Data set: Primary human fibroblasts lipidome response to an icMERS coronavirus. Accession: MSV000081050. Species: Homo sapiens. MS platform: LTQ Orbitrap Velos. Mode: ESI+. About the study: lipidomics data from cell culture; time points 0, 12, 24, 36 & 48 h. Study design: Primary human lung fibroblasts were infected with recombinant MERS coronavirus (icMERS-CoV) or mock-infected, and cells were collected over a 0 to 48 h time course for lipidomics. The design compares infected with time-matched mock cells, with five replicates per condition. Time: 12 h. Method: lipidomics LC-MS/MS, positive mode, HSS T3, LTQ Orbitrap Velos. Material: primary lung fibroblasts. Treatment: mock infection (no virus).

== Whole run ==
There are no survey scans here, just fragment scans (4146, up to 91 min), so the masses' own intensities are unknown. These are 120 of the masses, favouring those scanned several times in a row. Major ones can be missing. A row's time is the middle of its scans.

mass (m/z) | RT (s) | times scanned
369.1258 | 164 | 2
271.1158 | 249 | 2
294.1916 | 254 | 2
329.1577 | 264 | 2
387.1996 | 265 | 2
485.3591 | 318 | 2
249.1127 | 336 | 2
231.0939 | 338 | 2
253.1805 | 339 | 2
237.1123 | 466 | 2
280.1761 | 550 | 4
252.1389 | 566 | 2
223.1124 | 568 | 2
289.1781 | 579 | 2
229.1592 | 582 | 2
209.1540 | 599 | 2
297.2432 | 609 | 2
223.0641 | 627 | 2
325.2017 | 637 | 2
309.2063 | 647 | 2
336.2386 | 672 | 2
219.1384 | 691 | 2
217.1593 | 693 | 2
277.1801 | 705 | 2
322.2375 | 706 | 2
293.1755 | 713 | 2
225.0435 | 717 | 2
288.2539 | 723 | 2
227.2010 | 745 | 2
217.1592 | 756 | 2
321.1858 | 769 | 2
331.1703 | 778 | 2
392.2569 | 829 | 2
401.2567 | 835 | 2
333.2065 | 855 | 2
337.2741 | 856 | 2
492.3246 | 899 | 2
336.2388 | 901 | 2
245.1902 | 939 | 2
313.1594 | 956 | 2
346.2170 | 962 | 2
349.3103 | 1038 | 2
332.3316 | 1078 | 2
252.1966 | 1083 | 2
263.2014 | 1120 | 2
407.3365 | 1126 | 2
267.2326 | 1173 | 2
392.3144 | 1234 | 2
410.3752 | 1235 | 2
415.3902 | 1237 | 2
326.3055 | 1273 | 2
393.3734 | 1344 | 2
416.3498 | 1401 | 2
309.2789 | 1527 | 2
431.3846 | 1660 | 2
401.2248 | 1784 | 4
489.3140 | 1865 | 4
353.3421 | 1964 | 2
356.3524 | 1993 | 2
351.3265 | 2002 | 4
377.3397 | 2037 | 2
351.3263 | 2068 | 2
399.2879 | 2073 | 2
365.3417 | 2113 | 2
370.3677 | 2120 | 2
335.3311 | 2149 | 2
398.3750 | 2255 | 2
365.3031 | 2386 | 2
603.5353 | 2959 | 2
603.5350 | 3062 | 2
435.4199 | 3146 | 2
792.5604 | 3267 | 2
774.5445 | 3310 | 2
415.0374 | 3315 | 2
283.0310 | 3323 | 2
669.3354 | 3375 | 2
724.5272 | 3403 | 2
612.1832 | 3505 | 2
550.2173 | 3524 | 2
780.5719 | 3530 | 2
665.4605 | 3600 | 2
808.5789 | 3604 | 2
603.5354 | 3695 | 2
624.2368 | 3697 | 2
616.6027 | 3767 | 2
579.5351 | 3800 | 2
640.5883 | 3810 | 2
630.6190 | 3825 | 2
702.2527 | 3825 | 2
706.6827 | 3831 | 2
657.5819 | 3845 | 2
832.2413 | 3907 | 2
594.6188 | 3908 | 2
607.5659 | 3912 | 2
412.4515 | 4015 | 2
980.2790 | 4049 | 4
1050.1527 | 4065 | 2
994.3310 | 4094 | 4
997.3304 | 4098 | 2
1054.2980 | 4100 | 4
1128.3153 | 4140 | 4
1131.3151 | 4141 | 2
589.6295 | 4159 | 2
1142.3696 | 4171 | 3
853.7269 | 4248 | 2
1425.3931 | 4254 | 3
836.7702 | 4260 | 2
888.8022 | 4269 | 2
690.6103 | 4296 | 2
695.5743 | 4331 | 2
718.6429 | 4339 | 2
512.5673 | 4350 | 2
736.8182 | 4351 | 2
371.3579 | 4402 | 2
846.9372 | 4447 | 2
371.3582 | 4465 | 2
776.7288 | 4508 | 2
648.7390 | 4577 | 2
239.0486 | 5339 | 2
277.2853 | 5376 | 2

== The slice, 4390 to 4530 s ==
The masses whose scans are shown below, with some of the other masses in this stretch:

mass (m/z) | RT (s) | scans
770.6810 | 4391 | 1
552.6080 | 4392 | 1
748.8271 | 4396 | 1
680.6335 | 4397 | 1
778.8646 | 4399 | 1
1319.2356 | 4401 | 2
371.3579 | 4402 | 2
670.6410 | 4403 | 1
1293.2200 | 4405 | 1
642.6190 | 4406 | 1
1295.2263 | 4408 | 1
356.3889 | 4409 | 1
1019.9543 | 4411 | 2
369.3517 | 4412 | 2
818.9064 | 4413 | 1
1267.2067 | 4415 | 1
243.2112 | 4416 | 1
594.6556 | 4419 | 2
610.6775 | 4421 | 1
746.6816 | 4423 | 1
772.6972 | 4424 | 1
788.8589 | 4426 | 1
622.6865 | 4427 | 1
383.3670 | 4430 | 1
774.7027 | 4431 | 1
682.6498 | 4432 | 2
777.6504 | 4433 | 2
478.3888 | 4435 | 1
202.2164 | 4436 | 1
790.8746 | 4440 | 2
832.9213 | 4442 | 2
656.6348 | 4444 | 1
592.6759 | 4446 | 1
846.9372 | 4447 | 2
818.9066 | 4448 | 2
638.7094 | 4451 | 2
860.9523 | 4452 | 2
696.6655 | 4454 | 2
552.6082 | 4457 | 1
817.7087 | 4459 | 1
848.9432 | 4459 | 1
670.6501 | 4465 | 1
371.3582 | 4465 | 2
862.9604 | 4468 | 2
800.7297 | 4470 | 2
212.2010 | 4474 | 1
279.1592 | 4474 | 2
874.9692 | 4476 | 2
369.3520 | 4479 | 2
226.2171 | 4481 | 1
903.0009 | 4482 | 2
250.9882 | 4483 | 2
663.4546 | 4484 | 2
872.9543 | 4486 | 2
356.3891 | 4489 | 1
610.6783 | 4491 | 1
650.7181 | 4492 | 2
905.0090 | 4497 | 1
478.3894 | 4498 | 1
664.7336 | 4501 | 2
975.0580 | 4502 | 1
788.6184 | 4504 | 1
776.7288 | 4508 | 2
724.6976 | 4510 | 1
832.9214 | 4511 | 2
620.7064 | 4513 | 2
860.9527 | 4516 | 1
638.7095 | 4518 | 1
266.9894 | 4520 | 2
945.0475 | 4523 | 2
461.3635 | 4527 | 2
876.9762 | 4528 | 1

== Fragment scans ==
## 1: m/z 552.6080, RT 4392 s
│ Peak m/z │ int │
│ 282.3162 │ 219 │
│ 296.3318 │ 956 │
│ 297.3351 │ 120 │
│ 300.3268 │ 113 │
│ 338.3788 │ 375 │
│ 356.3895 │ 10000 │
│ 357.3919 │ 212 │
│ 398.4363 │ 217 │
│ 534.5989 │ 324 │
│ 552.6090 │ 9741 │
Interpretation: Ion formula C37H78NO+; adduct and structure open.
Assigned peaks:
296.3318: C20H42N+
356.3895: C23H50NO+ (loss of C14H28)
552.6090: C37H78NO+ precursor

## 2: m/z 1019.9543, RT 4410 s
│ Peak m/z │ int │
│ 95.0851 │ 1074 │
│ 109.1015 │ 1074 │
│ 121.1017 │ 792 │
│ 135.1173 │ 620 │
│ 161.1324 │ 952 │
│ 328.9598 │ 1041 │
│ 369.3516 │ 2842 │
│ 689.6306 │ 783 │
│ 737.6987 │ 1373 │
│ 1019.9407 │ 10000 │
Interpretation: Best ion formula, uncertain: C72H123O2+.
Possible structures for C72H122O2 [M+H]+ (probability):
CC(C)CCCC(C)C1CCC2C3CC=C4CC(CCCCCCCCC=CCCCCCCCC(=O)OC5CCC6(C)C(=CCC7C6CCC6(C)C(C(C)CCCC(C)C)CCC76)C5)CCC4(C)C3CCC12C: 0.38
something else: 0.62
Assigned peaks:
95.0851: C7H11+
109.1015: C8H13+
121.1017: C9H13+
135.1173: C10H15+
161.1324: C12H17+
369.3516: C27H45+
737.6987: C54H89+

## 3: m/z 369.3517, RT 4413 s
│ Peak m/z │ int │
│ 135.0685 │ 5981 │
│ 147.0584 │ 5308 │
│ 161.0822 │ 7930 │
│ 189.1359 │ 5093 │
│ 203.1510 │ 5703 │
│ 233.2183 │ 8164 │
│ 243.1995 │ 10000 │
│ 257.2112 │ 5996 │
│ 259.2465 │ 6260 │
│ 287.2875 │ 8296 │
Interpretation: Ion formula C27H45+; adduct and structure open. This scan alone may not settle the call. Some main peaks are unassigned, so the spectrum may be mixed.

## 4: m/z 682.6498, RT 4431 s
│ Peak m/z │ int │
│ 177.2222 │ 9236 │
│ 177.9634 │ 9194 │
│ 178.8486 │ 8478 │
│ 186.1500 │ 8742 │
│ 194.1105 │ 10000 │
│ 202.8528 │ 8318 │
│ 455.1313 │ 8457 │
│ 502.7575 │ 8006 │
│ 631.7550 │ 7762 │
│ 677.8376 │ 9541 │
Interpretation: Best ion formula, uncertain: C46H84NO2+. This scan alone may not settle the call.

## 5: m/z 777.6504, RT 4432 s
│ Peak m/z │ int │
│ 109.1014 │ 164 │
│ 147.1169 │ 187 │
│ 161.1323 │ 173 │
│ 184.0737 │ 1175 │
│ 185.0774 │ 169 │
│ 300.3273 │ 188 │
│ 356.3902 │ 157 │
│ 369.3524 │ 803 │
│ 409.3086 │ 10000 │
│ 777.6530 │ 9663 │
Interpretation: A weak lead: CE 26:5, C53H86O2, [M+Na]+. This ion alone may not settle the call.
Assigned peaks:
369.3524: C27H45+
777.6530: C53H86NaO2+ precursor

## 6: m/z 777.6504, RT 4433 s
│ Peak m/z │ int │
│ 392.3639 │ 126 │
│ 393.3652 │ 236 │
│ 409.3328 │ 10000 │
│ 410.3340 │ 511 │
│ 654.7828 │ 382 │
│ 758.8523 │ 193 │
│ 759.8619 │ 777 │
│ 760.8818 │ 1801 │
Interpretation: Best ion formula, uncertain: C53H86NaO2+. This ion alone may not settle the call. Some main peaks are unassigned, so the spectrum may be mixed.

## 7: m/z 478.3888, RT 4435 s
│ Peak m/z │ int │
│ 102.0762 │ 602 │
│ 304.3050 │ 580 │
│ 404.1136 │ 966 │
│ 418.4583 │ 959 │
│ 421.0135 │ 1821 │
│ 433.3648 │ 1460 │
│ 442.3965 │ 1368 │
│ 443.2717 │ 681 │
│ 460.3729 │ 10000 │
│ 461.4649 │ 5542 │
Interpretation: Best ion formula, uncertain: C29H52NO4+.

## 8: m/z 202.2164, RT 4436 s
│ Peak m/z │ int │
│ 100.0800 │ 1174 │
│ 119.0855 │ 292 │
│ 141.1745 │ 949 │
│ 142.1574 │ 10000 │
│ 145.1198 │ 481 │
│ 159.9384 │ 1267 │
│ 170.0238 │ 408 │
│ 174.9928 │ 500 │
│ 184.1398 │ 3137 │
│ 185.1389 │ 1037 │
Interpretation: Best ion formula, uncertain: C12H28NO+. Some main peaks are unassigned, so the spectrum may be mixed.

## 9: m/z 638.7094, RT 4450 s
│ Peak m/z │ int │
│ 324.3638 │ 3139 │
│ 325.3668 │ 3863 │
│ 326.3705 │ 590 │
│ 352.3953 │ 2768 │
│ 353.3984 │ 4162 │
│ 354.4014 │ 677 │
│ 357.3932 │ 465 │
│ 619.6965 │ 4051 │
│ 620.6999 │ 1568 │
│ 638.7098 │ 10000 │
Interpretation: Likely inorganic or metal-containing ion. This scan alone may not settle the call.

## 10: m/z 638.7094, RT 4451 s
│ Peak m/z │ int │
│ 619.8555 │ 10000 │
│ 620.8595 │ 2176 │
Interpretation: Likely inorganic or metal-containing ion.

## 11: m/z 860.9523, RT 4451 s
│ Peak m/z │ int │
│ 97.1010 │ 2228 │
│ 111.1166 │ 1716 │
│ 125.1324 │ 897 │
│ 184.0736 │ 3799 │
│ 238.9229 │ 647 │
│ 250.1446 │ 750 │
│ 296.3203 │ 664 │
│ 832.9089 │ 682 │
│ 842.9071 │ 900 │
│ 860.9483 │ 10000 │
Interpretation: By mass alone: 125.1324 C9H17+, 111.1166 C8H15+, 97.1010 C7H13+.

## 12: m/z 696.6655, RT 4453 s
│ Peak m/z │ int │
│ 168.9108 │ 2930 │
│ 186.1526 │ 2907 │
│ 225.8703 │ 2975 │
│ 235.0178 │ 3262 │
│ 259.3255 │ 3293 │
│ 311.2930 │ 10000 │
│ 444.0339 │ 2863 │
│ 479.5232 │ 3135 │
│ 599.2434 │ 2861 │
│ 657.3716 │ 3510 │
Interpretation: Best ion formula, uncertain: C47H86NO2+.

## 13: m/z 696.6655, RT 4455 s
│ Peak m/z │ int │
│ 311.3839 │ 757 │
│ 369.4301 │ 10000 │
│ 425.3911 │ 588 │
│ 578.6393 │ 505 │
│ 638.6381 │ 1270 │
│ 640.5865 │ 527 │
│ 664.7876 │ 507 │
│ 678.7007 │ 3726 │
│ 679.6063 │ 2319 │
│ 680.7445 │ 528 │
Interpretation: Best ion formula, uncertain: C47H86NO2+. This scan alone may not settle the call. Some main peaks are unassigned, so the spectrum may be mixed.

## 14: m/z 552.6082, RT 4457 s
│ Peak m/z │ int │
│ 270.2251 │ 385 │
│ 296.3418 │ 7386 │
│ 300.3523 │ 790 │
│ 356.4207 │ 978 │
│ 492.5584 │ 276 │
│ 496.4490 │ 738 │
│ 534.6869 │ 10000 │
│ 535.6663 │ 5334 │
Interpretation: Best ion formula, uncertain: C37H78NO+. This scan alone may not settle the call.

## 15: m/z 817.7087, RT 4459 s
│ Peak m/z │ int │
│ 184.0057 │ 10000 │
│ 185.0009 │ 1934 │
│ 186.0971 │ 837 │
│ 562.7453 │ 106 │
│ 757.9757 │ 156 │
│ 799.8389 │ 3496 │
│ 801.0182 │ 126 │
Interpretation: Best ion formula, uncertain: C47H96N2O6P+. What was isolated is the M+2 isotope of that ion.

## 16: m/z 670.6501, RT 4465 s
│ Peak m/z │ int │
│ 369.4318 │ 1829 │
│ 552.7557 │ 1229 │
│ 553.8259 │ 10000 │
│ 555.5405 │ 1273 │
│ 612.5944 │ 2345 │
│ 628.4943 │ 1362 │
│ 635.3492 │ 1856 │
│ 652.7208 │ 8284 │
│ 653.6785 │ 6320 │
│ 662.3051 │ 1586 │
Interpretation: Best ion formula, uncertain: C45H84NO2+. Some main peaks are unassigned, so the spectrum may be mixed.

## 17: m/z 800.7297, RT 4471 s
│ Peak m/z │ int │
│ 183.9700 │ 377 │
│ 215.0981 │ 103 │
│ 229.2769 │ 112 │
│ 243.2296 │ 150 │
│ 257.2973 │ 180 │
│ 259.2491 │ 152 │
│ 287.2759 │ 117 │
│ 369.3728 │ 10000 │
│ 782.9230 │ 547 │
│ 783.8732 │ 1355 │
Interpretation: A weak lead: CE 28:5, C55H90O2, [M+NH4]+.
Assigned peaks:
369.3728: C24H49O2+

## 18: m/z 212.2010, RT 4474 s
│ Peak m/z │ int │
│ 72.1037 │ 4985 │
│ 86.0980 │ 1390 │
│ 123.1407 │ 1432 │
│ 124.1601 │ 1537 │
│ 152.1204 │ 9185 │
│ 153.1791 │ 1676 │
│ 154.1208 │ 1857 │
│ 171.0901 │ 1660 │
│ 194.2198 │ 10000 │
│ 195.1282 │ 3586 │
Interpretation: Best ion formula, uncertain: C13H26NO+. Some main peaks are unassigned, so the spectrum may be mixed.

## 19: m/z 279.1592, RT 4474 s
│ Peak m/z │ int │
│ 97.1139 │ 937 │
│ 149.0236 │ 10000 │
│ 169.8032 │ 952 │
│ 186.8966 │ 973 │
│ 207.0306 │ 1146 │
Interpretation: Ion C16H23O4+, likely [M+H]+ of C16H22O4; structure open. Class: Benzene and substituted derivatives.
Possible structures for C16H22O4 [M+H]+ (probability):
Octyl hydrogen phthalate, CCCCCCCCOC(=O)c1ccccc1C(=O)O: 0.28
Diisobutyl phthalate, CC(C)COC(=O)c1ccccc1C(=O)OCC(C)C: 0.07
Dibutyl phthalate, CCCCOC(=O)c1ccccc1C(=O)OCCCC: 0.06
2-Methyl butyl propyl phthalate, CCCOC(=O)c1ccccc1C(=O)OCC(C)CC: 0.03
something else: 0.56
Assigned peaks:
149.0236: C8H5O3+ (loss of C8H18O)

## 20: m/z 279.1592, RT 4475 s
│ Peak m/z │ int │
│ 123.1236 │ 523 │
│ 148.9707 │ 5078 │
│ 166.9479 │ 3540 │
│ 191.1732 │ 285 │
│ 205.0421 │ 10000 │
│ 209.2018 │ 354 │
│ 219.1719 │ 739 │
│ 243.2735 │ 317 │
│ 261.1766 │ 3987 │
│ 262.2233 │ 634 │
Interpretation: Best ion formula, uncertain: C16H23O4+. This scan alone may not settle the call. Some main peaks are unassigned, so the spectrum may be mixed.

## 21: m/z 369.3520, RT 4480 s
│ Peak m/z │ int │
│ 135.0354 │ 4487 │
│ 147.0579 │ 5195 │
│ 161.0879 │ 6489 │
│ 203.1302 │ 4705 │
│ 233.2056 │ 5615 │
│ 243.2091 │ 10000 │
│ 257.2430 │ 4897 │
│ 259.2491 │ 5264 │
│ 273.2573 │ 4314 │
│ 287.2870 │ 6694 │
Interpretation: Ion formula C27H45+; adduct and structure open. This scan alone may not settle the call. Some main peaks are unassigned, so the spectrum may be mixed.

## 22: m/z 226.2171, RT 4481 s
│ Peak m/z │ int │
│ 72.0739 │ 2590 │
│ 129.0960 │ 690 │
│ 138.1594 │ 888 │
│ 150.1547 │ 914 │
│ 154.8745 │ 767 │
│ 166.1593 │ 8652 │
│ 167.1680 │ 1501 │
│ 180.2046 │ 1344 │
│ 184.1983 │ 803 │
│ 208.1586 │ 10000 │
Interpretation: Best ion formula, uncertain: C14H28NO+. This ion alone may not settle the call. Some main peaks are unassigned, so the spectrum may be mixed.

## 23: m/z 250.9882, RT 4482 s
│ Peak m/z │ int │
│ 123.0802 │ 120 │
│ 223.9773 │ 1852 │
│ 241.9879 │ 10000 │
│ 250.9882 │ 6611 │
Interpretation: Likely inorganic or metal-containing ion.

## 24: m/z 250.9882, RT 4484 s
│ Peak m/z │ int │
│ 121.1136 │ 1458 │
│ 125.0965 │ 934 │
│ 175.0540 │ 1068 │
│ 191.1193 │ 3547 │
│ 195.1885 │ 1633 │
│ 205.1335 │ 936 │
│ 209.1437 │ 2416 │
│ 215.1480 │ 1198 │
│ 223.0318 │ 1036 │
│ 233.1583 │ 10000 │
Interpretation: Likely inorganic or metal-containing ion. This scan alone may not settle the call.

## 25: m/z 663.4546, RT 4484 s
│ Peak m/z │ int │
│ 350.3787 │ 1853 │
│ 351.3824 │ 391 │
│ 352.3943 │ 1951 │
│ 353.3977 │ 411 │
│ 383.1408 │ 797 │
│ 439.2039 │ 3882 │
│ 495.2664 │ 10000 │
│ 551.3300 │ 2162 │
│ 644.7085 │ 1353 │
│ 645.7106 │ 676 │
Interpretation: [M+H]+ of C42H63O4P; probably Tris(2,4-di-tert-butylphenyl)phosphate, CC(C)(C)c1ccc(OP(=O)(Oc2ccc(C(C)(C)C)cc2C(C)(C)C)Oc2ccc(C(C)(C)C)cc2C(C)(C)C)c(C(C)(C)C)c1 or a near isomer.
Possible structures for C42H63O4P [M+H]+ (probability):
Tris(2,4-di-tert-butylphenyl)phosphate, CC(C)(C)c1ccc(OP(=O)(Oc2ccc(C(C)(C)C)cc2C(C)(C)C)Oc2ccc(C(C)(C)C)cc2C(C)(C)C)c(C(C)(C)C)c1: 0.41
tris(3,5-ditert-butylphenyl) phosphate, CC(C)(C)c1cc(OP(=O)(Oc2cc(C(C)(C)C)cc(C(C)(C)C)c2)Oc2cc(C(C)(C)C)cc(C(C)(C)C)c2)cc(C(C)(C)C)c1: 0.03
something else: 0.56
Assigned peaks:
383.1408: C22H24O4P+
439.2039: C26H32O4P+
495.2664: C30H40O4P+ (loss of C12H24)
551.3300: C34H48O4P+ (loss of C8H16)

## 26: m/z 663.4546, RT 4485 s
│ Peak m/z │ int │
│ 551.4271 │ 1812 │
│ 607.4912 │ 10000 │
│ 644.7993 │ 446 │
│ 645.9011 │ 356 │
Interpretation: Ion formula C42H64O4P+; adduct and structure open. This scan alone may not settle the call. Some main peaks are unassigned, so the spectrum may be mixed.

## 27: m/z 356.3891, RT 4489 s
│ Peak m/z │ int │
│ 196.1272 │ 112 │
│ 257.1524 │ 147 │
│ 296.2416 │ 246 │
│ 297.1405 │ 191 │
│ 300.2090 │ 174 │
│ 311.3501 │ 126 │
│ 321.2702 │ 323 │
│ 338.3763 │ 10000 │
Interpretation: Best ion formula, uncertain: C23H50NO+.

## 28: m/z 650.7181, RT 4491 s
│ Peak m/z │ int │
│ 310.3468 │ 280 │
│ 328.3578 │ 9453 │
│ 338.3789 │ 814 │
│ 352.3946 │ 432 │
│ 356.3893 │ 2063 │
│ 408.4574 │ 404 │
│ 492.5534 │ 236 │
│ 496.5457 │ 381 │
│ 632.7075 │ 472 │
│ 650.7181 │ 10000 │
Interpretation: Best ion formula, uncertain: C44H92NO+.
Assigned peaks:
328.3578: C21H46NO+
338.3789: C23H48N+
352.3946: C24H50N+
356.3893: C23H50NO+
408.4574: C28H58N+
496.5457: C33H70NO+ (loss of C11H22)
632.7075: C44H90N+ (loss of H2O)
650.7181: C44H92NO+ precursor

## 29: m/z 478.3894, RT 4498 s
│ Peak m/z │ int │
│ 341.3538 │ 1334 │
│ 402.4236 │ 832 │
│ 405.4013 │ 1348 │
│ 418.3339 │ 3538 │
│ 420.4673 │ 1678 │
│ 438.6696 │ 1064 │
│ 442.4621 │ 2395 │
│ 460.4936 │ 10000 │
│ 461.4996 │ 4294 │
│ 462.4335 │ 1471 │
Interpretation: Best ion formula, uncertain: C29H52NO4+. Some main peaks are unassigned, so the spectrum may be mixed.

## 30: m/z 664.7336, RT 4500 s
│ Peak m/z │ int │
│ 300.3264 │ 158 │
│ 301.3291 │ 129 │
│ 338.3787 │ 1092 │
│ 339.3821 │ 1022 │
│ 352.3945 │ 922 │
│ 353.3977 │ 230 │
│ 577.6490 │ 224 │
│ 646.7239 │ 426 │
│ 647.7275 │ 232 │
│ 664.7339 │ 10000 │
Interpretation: Best ion formula, uncertain: C45H94NO+.
Assigned peaks:
300.3264: C19H42NO+
338.3787: C23H48N+
352.3945: C24H50N+
646.7239: C45H92N+ (loss of H2O)
664.7339: C45H94NO+ precursor

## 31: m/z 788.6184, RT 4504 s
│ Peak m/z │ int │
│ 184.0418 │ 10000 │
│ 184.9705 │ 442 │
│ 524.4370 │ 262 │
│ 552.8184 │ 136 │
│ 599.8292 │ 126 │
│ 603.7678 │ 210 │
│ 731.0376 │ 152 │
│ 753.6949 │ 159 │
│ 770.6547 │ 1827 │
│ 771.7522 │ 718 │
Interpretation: Best ion formula, uncertain: C44H87NO8P+.

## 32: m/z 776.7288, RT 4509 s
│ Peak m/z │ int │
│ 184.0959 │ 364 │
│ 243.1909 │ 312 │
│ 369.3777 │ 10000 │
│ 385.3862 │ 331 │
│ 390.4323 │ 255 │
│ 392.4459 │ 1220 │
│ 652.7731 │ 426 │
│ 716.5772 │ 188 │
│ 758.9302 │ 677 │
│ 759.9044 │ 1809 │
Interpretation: Best ion formula, uncertain: C53H94NO2+. This scan alone may not settle the call. Some main peaks are unassigned, so the spectrum may be mixed.

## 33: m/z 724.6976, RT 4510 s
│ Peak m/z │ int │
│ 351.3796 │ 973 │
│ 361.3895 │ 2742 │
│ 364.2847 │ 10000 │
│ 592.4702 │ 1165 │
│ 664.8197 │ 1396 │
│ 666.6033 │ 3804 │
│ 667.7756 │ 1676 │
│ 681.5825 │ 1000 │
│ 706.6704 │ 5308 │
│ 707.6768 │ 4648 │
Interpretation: Best ion formula, uncertain: C49H90NO2+. Some main peaks are unassigned, so the spectrum may be mixed.

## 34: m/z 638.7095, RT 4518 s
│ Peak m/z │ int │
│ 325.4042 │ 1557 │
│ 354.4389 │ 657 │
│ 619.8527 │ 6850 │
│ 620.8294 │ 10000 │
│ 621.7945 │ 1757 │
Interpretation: Likely inorganic or metal-containing ion. This scan alone may not settle the call.

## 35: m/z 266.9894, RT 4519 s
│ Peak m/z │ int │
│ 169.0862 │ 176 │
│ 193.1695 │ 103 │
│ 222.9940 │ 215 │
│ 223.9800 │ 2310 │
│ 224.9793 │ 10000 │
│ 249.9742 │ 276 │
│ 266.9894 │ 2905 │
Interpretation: Likely inorganic or metal-containing ion.

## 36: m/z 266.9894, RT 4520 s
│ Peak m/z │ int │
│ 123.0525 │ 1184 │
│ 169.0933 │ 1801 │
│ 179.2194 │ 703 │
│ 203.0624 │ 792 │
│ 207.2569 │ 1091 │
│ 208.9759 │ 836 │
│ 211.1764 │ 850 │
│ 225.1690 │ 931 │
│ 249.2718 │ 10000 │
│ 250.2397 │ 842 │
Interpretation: Likely inorganic or metal-containing ion. This scan alone may not settle the call.

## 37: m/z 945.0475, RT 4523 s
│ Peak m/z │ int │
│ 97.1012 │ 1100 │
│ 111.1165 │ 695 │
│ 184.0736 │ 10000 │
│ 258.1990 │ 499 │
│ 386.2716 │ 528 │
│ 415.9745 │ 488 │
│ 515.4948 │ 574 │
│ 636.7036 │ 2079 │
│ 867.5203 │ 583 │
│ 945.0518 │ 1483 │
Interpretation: By mass alone: 111.1165 C8H15+, 97.1012 C7H13+.

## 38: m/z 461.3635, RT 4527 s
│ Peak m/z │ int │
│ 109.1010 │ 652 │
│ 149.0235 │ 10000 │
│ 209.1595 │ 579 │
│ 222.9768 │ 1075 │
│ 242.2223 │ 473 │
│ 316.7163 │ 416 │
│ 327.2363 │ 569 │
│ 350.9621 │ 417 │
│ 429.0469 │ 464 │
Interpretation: Ion C29H49O4+, likely [M+H]+ of C29H48O4; structure open. Class: Benzene and substituted derivatives. This scan alone may not settle the call.
Possible structures for C29H48O4 [M+H]+ (probability):
1-O-decyl 2-O-undecyl benzene-1,2-dicarboxylate, CCCCCCCCCCCOC(=O)c1ccccc1C(=O)OCCCCCCCCCC: 0.12
2-henicosoxycarbonylbenzoic acid, CCCCCCCCCCCCCCCCCCCCCOC(=O)c1ccccc1C(=O)O: 0.04
1-O-octyl 2-O-tridecyl benzene-1,2-dicarboxylate, CCCCCCCCCCCCCOC(=O)c1ccccc1C(=O)OCCCCCCCC: 0.03
something else: 0.81
Assigned peaks:
109.1010: C8H13+
149.0235: C8H5O3+

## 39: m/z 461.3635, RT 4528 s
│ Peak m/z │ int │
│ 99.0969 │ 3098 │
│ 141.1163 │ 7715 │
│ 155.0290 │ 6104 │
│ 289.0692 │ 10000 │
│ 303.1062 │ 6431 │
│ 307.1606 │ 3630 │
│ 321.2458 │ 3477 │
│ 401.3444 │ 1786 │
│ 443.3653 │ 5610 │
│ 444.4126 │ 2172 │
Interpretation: Best ion formula, uncertain: C29H49O4+. This scan alone may not settle the call. Some main peaks are unassigned, so the spectrum may be mixed.

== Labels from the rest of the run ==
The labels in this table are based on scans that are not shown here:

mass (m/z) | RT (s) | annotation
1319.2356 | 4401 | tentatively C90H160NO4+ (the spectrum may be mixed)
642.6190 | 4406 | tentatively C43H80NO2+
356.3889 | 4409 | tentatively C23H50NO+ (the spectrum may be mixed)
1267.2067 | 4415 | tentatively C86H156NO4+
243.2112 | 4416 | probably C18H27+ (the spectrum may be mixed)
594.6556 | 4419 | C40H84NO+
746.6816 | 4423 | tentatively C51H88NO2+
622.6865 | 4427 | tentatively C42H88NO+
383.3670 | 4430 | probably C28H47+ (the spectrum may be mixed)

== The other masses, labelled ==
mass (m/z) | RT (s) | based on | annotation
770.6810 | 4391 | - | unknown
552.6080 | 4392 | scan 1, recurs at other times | C37H78NO+ (perhaps background, or a peak's tail)
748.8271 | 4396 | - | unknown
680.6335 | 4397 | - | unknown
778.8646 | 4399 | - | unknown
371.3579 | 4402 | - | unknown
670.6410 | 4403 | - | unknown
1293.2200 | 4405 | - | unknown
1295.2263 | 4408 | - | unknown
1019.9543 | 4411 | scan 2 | tentatively C72H123O2+
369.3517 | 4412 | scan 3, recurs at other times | probably C27H45+ (the spectrum may be mixed) (perhaps background, or a peak's tail)
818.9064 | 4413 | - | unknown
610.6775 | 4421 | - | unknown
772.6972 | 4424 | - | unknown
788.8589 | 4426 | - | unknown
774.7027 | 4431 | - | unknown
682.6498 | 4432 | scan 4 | tentatively C46H84NO2+
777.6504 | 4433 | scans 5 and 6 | tentatively CE 26:5, C53H86O2 [M+Na]+
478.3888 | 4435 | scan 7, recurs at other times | tentatively C29H52NO4+ (perhaps background, or a peak's tail)
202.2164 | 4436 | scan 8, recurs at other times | tentatively C12H28NO+ (the spectrum may be mixed) (perhaps background, or a peak's tail)
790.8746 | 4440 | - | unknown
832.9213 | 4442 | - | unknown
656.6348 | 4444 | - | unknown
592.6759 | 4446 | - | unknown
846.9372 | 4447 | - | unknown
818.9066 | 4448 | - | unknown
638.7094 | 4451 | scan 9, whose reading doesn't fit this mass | unknown
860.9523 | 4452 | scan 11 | unknown
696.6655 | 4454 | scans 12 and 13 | tentatively C47H86NO2+
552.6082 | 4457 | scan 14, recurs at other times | tentatively C37H78NO+ (perhaps background, or a peak's tail)
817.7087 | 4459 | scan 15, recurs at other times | perhaps an isotope peak of C47H96N2O6P+ (perhaps background, or a peak's tail)
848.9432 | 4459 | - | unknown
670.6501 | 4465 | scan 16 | tentatively C45H84NO2+ (the spectrum may be mixed)
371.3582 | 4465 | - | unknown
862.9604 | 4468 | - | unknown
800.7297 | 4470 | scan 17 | tentatively CE 28:5, C55H90O2 [M+NH4]+
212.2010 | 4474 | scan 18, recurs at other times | tentatively C13H26NO+ (the spectrum may be mixed) (perhaps background, or a peak's tail)
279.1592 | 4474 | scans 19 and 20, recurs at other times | probably C16H22O4 [M+H]+ (perhaps background, or a peak's tail)
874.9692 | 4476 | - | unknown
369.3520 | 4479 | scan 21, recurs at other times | probably C27H45+ (the spectrum may be mixed) (perhaps background, or a peak's tail)
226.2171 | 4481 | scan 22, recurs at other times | tentatively C14H28NO+ (the spectrum may be mixed) (perhaps background, or a peak's tail)
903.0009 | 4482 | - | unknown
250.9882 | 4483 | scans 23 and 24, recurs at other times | probably an inorganic or metal-containing ion (perhaps background, or a peak's tail)
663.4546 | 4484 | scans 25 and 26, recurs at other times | likely Tris(2,4-di-tert-butylphenyl)phosphate or an isomer, C42H63O4P [M+H]+, usually a lab contaminant (perhaps background, or a peak's tail)
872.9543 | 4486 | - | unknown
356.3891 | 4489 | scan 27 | tentatively C23H50NO+
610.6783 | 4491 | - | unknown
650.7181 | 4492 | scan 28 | tentatively C44H92NO+
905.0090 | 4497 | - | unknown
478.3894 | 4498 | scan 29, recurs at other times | tentatively C29H52NO4+ (the spectrum may be mixed) (perhaps background, or a peak's tail)
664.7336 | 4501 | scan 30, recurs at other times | tentatively C45H94NO+ (perhaps background, or a peak's tail)
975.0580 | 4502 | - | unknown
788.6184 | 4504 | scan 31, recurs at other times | tentatively C44H87NO8P+ (perhaps background, or a peak's tail)
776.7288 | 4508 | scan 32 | tentatively C53H94NO2+ (the spectrum may be mixed)
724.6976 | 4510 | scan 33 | tentatively C49H90NO2+ (the spectrum may be mixed)
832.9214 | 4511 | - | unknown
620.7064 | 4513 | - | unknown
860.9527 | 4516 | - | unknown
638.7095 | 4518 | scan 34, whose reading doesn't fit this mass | unknown
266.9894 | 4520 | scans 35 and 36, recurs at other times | probably an inorganic or metal-containing ion (perhaps background, or a peak's tail)
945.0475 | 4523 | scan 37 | unknown
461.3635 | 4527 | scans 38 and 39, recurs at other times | probably C29H48O4 [M+H]+ (perhaps background, or a peak's tail)
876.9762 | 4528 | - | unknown